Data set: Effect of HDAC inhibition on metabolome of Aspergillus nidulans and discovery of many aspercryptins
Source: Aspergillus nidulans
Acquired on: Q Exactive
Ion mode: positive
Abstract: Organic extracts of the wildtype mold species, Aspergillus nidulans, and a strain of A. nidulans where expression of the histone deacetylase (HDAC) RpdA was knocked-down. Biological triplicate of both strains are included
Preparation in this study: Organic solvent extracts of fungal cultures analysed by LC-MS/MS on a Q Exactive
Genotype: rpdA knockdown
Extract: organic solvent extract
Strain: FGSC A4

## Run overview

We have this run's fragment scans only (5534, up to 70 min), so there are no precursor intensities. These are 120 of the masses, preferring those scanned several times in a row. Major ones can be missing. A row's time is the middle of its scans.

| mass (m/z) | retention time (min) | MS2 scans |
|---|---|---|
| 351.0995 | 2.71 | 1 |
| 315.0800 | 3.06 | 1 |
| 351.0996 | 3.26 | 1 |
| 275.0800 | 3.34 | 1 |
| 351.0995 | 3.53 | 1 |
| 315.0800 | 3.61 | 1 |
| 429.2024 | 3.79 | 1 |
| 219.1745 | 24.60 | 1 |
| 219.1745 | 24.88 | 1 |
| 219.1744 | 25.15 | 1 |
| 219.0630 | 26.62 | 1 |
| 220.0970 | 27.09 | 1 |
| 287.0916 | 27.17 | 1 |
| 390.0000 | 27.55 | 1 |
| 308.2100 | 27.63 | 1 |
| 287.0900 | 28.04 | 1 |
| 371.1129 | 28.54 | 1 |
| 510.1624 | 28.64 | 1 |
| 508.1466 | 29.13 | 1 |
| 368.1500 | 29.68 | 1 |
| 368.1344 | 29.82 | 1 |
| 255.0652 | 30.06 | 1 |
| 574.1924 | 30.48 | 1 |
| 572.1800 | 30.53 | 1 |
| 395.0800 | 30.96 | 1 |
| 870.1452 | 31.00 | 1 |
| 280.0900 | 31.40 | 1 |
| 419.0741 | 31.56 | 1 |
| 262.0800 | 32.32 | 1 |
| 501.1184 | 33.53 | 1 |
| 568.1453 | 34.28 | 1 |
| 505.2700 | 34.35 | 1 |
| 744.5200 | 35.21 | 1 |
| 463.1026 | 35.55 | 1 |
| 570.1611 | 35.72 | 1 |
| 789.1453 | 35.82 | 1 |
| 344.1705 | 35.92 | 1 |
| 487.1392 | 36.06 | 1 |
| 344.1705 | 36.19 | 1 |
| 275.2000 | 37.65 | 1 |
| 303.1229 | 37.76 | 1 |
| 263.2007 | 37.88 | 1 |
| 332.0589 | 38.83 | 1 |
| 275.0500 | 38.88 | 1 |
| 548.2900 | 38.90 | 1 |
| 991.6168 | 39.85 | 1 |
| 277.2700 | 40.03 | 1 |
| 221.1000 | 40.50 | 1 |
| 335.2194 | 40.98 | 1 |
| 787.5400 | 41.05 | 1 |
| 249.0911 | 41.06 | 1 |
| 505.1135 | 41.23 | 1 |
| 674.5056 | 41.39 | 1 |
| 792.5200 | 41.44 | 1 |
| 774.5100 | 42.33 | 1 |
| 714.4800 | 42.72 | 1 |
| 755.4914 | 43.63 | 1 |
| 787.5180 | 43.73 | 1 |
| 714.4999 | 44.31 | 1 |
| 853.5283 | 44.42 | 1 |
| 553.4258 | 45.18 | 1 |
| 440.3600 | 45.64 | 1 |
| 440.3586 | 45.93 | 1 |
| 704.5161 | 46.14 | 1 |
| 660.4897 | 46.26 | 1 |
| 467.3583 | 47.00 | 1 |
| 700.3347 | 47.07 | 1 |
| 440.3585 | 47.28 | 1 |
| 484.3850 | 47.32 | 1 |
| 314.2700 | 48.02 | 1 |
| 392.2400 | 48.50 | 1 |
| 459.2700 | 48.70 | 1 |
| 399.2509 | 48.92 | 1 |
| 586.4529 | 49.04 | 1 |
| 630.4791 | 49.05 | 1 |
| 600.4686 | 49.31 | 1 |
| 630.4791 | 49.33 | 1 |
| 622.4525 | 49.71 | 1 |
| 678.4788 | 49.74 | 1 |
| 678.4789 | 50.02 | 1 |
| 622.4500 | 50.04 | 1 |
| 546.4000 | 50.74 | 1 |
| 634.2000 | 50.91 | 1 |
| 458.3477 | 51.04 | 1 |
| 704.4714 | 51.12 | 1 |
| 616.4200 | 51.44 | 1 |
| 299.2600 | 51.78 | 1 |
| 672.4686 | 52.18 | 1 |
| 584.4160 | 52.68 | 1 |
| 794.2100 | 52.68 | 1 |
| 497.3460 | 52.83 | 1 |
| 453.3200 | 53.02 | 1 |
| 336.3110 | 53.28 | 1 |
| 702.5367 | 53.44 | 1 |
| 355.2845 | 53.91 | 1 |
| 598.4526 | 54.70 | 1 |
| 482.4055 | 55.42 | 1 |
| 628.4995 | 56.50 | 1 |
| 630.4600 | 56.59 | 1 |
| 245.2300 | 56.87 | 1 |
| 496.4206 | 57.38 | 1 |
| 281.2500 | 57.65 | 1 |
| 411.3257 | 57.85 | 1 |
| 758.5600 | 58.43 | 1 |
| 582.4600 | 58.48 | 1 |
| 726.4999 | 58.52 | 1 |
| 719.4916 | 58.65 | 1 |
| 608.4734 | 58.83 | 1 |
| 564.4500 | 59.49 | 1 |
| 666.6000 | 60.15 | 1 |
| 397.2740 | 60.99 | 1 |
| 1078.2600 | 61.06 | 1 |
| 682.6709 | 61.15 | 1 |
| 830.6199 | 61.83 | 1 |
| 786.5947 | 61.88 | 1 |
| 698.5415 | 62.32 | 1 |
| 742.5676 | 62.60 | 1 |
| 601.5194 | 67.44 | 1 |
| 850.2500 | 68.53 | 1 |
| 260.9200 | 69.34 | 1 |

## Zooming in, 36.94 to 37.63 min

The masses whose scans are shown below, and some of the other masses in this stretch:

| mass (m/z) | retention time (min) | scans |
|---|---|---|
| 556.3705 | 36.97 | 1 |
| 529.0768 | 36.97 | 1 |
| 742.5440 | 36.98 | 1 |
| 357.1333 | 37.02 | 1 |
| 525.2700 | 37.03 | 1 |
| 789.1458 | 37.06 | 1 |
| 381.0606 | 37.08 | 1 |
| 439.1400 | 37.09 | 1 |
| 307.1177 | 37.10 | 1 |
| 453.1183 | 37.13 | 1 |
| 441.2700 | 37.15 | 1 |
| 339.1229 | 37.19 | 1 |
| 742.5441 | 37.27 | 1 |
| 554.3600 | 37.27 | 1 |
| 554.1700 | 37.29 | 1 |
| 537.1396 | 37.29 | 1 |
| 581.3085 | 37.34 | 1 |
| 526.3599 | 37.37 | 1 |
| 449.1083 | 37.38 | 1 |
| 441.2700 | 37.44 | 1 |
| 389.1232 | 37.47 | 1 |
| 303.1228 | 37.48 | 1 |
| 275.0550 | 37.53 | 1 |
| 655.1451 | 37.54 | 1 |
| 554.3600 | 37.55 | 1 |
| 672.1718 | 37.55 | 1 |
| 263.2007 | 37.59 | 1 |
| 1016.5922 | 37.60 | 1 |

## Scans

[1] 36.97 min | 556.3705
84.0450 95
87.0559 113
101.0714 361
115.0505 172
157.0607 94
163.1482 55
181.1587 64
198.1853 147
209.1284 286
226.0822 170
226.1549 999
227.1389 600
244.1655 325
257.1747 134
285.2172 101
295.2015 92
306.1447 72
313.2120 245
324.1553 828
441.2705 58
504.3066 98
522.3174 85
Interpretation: Likely formula C27H49N5O7 ([M+H]+, ion C27H50N5O7+). Likely class: Carboxylic acids and derivatives.
Chance of each structure for C27H49N5O7 [M+H]+:
CCCCCCCCCC(O)CC(=O)NC(CC(N)=O)C(=O)NC(CCC(N)=O)C(=O)NC(C=O)CC(C)C, p=46%
CC(C)CC(C=O)NC(=O)C(CCC(N)=O)NC(=O)C(CC(N)=O)NC(=O)CCCCCCCCCCCO, p=7%
CCCCCCCCCCC(O)C(=O)NC(CC(N)=O)C(=O)NC(CCC(N)=O)C(=O)NC(C=O)CC(C)C, p=5%
not listed, p=42%
Fragment ions:
84.0450 = C4H6NO+
87.0559 = C3H7N2O+
101.0714 = C4H9N2O+
115.0505 = C4H7N2O2+
157.0607 = C6H9N2O3+
163.1482 = C12H19+
181.1587 = C12H21O+
198.1853 = C12H24NO+
209.1284 = C11H17N2O2+
226.0822 = C9H12N3O4+
226.1549 = C11H20N3O2+
227.1389 = C11H19N2O3+
244.1655 = C11H22N3O3+
257.1747 = C14H25O4+
285.2172 = C15H29N2O3+
295.2015 = C16H27N2O3+
324.1553 = C15H22N3O5+
441.2705 = C21H37N4O6+

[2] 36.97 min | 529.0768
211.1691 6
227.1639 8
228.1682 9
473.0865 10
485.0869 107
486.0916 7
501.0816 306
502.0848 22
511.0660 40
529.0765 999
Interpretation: Tentative composition C28H17O11+.
Fragment ions:
485.0869 = C27H17O9+ loss of CO2
501.0816 = C27H17O10+ loss of CO
511.0660 = C28H15O10+ loss of H2O
529.0765 = precursor

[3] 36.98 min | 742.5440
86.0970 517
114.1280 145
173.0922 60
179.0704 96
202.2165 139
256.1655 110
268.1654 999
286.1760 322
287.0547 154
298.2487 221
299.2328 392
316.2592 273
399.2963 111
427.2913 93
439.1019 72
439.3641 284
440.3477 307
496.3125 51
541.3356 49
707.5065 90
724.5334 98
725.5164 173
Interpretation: [M+H]+ of C37H71N7O8; a weak lead is Aspercryptin A2, CCCCCCCCCCC(CO)NC(=O)C(CC(N)=O)NC(=O)C(CCCCCC)NC(=O)C(NC(=O)C(NC(=O)C(C)N)C(C)O)C(C)CC or something close to it.
Chance of each structure for C37H71N7O8 [M+H]+:
Aspercryptin A2, CCCCCCCCCCC(CO)NC(=O)C(CC(N)=O)NC(=O)C(CCCCCC)NC(=O)C(NC(=O)C(NC(=O)C(C)N)C(C)O)C(C)CC, p=41%
not listed, p=59%
Fragment ions:
86.0970 = C5H12N+
114.1280 = C7H16N+
173.0922 = C7H13N2O3+
179.0704 = C10H11O3+
202.2165 = C12H28NO+
256.1655 = C12H22N3O3+
541.3356 = C25H45N6O7+
707.5065 = C37H67N6O7+ loss of H2O + NH3
724.5334 = C37H70N7O7+ loss of H2O
725.5164 = C37H69N6O8+ loss of NH3

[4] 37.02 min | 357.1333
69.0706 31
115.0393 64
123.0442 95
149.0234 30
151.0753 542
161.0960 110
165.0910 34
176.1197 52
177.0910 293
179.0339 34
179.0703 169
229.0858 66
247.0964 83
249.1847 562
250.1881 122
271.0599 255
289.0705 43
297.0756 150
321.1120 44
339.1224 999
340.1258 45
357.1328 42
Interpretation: Likely formula C20H20O6 ([M+H]+, ion C20H21O6+).
Fragment ions:
115.0393 = C5H7O3+
123.0442 = C7H7O2+
151.0753 = C9H11O2+
161.0960 = C11H13O+
177.0910 = C11H13O2+
179.0703 = C10H11O3+
229.0858 = C14H13O3+
247.0964 = C14H15O4+
271.0599 = C15H11O5+ loss of C5H10O
289.0705 = C15H13O6+ loss of C5H8
297.0756 = C17H13O5+ loss of C3H8O
321.1120 = C20H17O4+ loss of 2 H2O
339.1224 = C20H19O5+ loss of H2O
357.1328 = precursor

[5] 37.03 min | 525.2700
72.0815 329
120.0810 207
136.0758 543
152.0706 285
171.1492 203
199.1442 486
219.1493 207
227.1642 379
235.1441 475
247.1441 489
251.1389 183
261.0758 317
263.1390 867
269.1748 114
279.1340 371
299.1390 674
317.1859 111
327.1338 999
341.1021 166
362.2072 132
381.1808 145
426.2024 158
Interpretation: The ion at 263.1390 would be the monomer if this is a proton-bound dimer. Small ions: 120.0810 C8H10N+, 72.0815 C4H10N+.

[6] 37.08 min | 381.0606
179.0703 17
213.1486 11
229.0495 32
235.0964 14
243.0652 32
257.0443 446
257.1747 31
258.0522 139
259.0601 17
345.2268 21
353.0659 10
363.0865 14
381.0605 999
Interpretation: Tentative formulas, best first: C20H13O8+ 0.87. The first would be C20H12O8 as [M+H]+. If C20H13O8+: peaks explained: 257.0443 C14H9O5+, 229.0495 C13H9O4+.

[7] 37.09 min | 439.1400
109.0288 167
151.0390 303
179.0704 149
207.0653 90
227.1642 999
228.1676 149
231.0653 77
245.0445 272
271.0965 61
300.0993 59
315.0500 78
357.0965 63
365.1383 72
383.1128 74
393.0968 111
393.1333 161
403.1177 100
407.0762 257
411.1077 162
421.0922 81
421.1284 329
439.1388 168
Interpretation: Likely formula C24H22O8 ([M+H]+, ion C24H23O8+).
Fragment ions:
109.0288 = C6H5O2+
151.0390 = C8H7O3+
179.0704 = C10H11O3+
207.0653 = C11H11O4+
231.0653 = C13H11O4+
245.0445 = C13H9O5+
271.0965 = C16H15O4+
315.0500 = C16H11O7+
357.0965 = C19H17O7+ loss of C5H6O
365.1383 = C22H21O5+ loss of C2H2O3
383.1128 = C21H19O7+ loss of C3H4O
393.0968 = C22H17O7+ loss of C2H6O
393.1333 = C23H21O6+ loss of CH2O2
403.1177 = C24H19O6+ loss of 2 H2O
411.1077 = C22H19O8+ loss of C2H4
421.1284 = C24H21O7+ loss of H2O
439.1388 = precursor

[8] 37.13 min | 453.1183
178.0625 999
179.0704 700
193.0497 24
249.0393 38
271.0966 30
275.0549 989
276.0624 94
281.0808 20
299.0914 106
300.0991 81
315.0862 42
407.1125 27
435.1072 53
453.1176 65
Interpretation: The ion is C24H21O9+.
Fragment ions:
178.0625 = C10H10O3+•
179.0704 = C10H11O3+
275.0549 = C14H11O6+
299.0914 = C17H15O5+
315.0862 = C17H15O6+
435.1072 = C24H19O8+ loss of H2O
453.1176 = precursor

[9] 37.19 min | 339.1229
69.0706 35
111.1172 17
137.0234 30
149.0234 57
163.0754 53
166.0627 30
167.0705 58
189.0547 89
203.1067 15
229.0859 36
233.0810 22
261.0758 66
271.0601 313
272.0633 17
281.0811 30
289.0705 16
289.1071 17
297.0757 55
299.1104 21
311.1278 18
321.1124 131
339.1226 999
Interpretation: The ion is C20H19O5+.
Fragment ions:
69.0706 = C5H9+
137.0234 = C7H5O3+
149.0234 = C8H5O3+
163.0754 = C10H11O2+
167.0705 = C9H11O3+
189.0547 = C11H9O3+
203.1067 = C13H15O2+
229.0859 = C14H13O3+
233.0810 = C13H13O4+
261.0758 = C14H13O5+ loss of C6H6
271.0601 = C15H11O5+ loss of C5H8
281.0811 = C17H13O4+ loss of C3H6O
289.1071 = C16H17O5+ loss of C4H2
297.0757 = C17H13O5+ loss of C3H6
311.1278 = C19H19O4+ loss of CO
321.1124 = C20H17O4+ loss of H2O
339.1226 = precursor

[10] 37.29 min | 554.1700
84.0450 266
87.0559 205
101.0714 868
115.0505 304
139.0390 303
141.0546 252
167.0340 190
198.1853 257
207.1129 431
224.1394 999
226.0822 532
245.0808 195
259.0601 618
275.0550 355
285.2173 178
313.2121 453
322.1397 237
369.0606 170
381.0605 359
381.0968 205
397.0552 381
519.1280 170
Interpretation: Small ions: 115.0505 C4H7N2O2+, 101.0714 C4H9N2O+, 87.0559 C3H7N2O+, 84.0450 C4H6NO+.

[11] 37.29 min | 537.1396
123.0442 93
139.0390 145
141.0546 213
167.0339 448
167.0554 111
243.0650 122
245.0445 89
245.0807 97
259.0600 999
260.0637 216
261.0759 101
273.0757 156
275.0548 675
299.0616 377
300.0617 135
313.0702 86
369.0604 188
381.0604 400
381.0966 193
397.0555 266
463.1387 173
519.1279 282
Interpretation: Likely formula C28H24O11 ([M+H]+, ion C28H25O11+).
Fragment ions:
123.0442 = C7H7O2+
139.0390 = C7H7O3+
141.0546 = C7H9O3+
167.0339 = C8H7O4+
167.0554 = C5H11O6+
243.0650 = C14H11O4+
245.0445 = C13H9O5+
245.0807 = C14H13O4+
259.0600 = C14H11O5+
261.0759 = C14H13O5+
273.0757 = C15H13O5+
275.0548 = C14H11O6+
299.0616 = C9H15O11+
313.0702 = C17H13O6+
369.0604 = C19H13O8+
381.0604 = C20H13O8+
381.0966 = C21H17O7+
397.0555 = C20H13O9+
463.1387 = C26H23O8+ loss of C2H2O3
519.1279 = C28H23O10+ loss of H2O

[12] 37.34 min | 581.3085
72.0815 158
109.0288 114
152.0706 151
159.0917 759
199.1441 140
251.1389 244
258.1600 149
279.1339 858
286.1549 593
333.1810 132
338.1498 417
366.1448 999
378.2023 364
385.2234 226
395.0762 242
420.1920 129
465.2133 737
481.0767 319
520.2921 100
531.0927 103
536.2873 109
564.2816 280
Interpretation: Likely formula C30H37N5O6 ([M+NH4]+, ion C30H41N6O6+). Likely class: Carboxylic acids and derivatives.
Fragment ions:
72.0815 = C4H10N+
109.0288 = C6H5O2+
152.0706 = C8H10NO2+
159.0917 = C10H11N2+
199.1441 = C10H19N2O2+
251.1389 = C13H19N2O3+
258.1600 = C15H20N3O+
279.1339 = C14H19N2O4+
286.1549 = C16H20N3O2+
333.1810 = C18H25N2O4+
385.2234 = C21H29N4O3+
420.1920 = C24H26N3O4+
465.2133 = C25H29N4O5+
520.2921 = C29H38N5O4+ loss of CH3NO2
536.2873 = C29H38N5O5+ loss of CH3NO
564.2816 = C30H38N5O6+ loss of NH3

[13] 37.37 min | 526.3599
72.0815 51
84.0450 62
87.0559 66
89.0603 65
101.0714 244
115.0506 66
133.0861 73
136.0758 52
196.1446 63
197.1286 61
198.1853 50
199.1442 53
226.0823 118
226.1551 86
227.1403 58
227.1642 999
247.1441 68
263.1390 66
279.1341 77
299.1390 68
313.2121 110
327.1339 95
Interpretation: Small ions: 115.0506 C4H7N2O2+, 101.0714 C4H9N2O+, 89.0603 C4H9O2+, 87.0559 C3H7N2O+, 84.0450 C4H6NO+, 72.0815 C4H10N+. Tentative formulas, best first: C26H48N5O6+ 0.15.

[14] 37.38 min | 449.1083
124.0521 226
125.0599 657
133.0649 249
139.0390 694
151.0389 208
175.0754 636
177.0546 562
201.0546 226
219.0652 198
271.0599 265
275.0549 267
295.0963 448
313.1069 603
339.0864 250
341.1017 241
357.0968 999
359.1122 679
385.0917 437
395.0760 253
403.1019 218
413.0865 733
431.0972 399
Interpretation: The ion is C21H21O11+.
Fragment ions:
124.0521 = C7H8O2+•
125.0599 = C7H9O2+
133.0649 = C9H9O+
139.0390 = C7H7O3+
151.0389 = C8H7O3+
175.0754 = C11H11O2+
177.0546 = C10H9O3+
201.0546 = C12H9O3+
219.0652 = C12H11O4+
271.0599 = C15H11O5+
275.0549 = C14H11O6+
295.0963 = C18H15O4+
313.1069 = C18H17O5+
339.0864 = C19H15O6+
341.1017 = C19H17O6+
357.0968 = C19H17O7+ loss of C2H4O4
359.1122 = C19H19O7+ loss of C2H2O4
385.0917 = C20H17O8+ loss of CH2O2 + H2O
395.0760 = C21H15O8+ loss of 3 H2O
403.1019 = C20H19O9+ loss of CH2O2
413.0865 = C21H17O9+ loss of 2 H2O
431.0972 = C21H19O10+ loss of H2O

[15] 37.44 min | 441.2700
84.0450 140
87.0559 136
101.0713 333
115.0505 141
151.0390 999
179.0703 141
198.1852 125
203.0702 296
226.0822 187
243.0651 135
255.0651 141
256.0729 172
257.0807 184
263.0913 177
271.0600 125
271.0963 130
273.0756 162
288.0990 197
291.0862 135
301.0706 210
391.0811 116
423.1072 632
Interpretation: Small ions: 115.0505 C4H7N2O2+, 101.0713 C4H9N2O+, 87.0559 C3H7N2O+, 84.0450 C4H6NO+.

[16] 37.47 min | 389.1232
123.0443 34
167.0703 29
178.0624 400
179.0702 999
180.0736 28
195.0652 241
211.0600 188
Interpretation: The ion is C20H21O8+.
Chance of each structure for C20H20O8 [M+H]+:
Epoxyquinol B, CC1OC2C3=C(C(=O)C4OC4C3O)C1C1C(C)OC=C3C(O)C4OC4C(=O)C321, p=32%
not listed, p=68%
Fragment ions:
178.0624 = C10H10O3+•
179.0702 = C10H11O3+
195.0652 = C10H11O4+
211.0600 = C10H11O5+

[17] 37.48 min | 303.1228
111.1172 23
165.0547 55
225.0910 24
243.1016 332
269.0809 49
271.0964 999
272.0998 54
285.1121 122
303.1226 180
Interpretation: Likely formula C17H18O5 ([M+H]+, ion C17H19O5+).
Fragment ions:
165.0547 = C9H9O3+
243.1016 = C15H15O3+ loss of C2H4O2
269.0809 = C16H13O4+
271.0964 = C16H15O4+ loss of CH4O
285.1121 = C17H17O4+ loss of H2O
303.1226 = precursor

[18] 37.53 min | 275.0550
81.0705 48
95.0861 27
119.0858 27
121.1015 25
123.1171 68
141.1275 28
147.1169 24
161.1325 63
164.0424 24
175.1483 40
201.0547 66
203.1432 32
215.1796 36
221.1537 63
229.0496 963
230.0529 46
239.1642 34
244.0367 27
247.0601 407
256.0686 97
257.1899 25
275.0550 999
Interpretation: Likely formula C14H10O6 ([M+H]+, ion C14H11O6+).
Fragment ions:
201.0547 = C12H9O3+ loss of C2H2O3
229.0496 = C13H9O4+ loss of CH2O2
247.0601 = C13H11O5+ loss of CO
275.0550 = precursor

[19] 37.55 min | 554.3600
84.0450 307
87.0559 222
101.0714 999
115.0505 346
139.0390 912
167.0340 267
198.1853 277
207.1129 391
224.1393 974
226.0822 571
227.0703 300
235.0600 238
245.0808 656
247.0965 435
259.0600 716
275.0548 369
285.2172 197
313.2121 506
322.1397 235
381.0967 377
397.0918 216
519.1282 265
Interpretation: Small ions: 115.0505 C4H7N2O2+, 101.0714 C4H9N2O+, 87.0559 C3H7N2O+, 84.0450 C4H6NO+.

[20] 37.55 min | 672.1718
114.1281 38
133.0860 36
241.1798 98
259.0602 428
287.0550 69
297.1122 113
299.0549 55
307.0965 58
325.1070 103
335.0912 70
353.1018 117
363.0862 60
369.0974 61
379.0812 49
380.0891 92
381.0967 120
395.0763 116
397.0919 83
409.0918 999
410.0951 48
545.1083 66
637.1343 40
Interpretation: Tentative formulas, best first: C35H30NO13+ 0.54. If C35H30NO13+: fragment formulas: 545.1083 C29H21O11+, 409.0918 C22H17O8+, 397.0919 C21H17O8+, 395.0763 C21H15O8+, 381.0967 C21H17O7+, 379.0812 C21H15O7+, 369.0974 C20H17O7+, 363.0862 C21H15O6+, 353.1018 C20H17O6+, 335.0912 C20H15O5+, 325.1070 C19H17O5+, 307.0965 C19H15O4+, 299.0549 C16H11O6+, 297.1122 C18H17O4+, 287.0550 C15H11O6+, 259.0602 C14H11O5+.

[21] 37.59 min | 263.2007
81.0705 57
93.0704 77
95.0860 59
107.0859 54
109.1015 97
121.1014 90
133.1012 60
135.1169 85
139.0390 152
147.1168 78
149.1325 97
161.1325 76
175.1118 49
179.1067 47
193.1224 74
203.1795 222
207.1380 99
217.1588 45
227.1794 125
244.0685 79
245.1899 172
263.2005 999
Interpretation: The ion is C17H27O2+.
Fragment ions:
81.0705 = C6H9+
93.0704 = C7H9+
95.0860 = C7H11+
107.0859 = C8H11+
109.1015 = C8H13+
121.1014 = C9H13+
133.1012 = C10H13+
135.1169 = C10H15+
147.1168 = C11H15+
149.1325 = C11H17+
161.1325 = C12H17+
175.1118 = C12H15O+ loss of C5H12O
179.1067 = C11H15O2+ loss of C6H12
193.1224 = C12H17O2+ loss of C5H10
203.1795 = C15H23+ loss of C2H4O2
207.1380 = C13H19O2+ loss of C4H8
217.1588 = C15H21O+ loss of C2H6O
227.1794 = C17H23+ loss of 2 H2O
245.1899 = C17H25O+ loss of H2O
263.2005 = precursor

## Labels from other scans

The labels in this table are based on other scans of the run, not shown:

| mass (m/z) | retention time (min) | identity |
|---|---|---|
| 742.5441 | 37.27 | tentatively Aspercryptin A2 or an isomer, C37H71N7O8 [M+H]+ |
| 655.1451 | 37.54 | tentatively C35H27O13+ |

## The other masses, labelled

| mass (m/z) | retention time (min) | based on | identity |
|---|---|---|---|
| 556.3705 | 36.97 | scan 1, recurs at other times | probably C27H49N5O7 [M+H]+ (perhaps background, or a peak's tail) |
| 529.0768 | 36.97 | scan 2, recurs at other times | tentatively C28H17O11+ (perhaps background, or a peak's tail) |
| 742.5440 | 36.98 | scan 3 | tentatively Aspercryptin A2 or an isomer, C37H71N7O8 [M+H]+ |
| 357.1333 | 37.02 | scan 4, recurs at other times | probably C20H20O6 [M+H]+ (perhaps background, or a peak's tail) |
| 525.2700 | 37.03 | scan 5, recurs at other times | unknown (perhaps background, or a peak's tail) |
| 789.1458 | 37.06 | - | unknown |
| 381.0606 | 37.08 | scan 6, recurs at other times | unknown (perhaps background, or a peak's tail) |
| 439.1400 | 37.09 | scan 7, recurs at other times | probably C24H22O8 [M+H]+ (perhaps background, or a peak's tail) |
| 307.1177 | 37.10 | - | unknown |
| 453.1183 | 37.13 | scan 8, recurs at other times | C24H21O9+ (perhaps background, or a peak's tail) |
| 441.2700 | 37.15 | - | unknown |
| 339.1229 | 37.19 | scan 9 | C20H19O5+ |
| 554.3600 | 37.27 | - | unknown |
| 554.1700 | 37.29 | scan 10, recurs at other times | unknown (perhaps background, or a peak's tail) |
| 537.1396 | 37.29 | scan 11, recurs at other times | probably C28H24O11 [M+H]+ (perhaps background, or a peak's tail) |
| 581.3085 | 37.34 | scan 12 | probably C30H37N5O6 [M+NH4]+ |
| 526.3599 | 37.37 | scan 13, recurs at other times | unknown (perhaps background, or a peak's tail) |
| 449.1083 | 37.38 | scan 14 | C21H21O11+ |
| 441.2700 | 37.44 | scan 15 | unknown |
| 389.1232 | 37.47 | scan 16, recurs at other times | C20H21O8+ (perhaps background, or a peak's tail) |
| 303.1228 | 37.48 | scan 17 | probably C17H18O5 [M+H]+ |
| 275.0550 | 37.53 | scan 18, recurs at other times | probably C14H10O6 [M+H]+ (perhaps background, or a peak's tail) |
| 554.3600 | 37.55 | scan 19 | unknown |
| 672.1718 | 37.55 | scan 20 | unknown |
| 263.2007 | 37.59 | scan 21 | C17H27O2+ |
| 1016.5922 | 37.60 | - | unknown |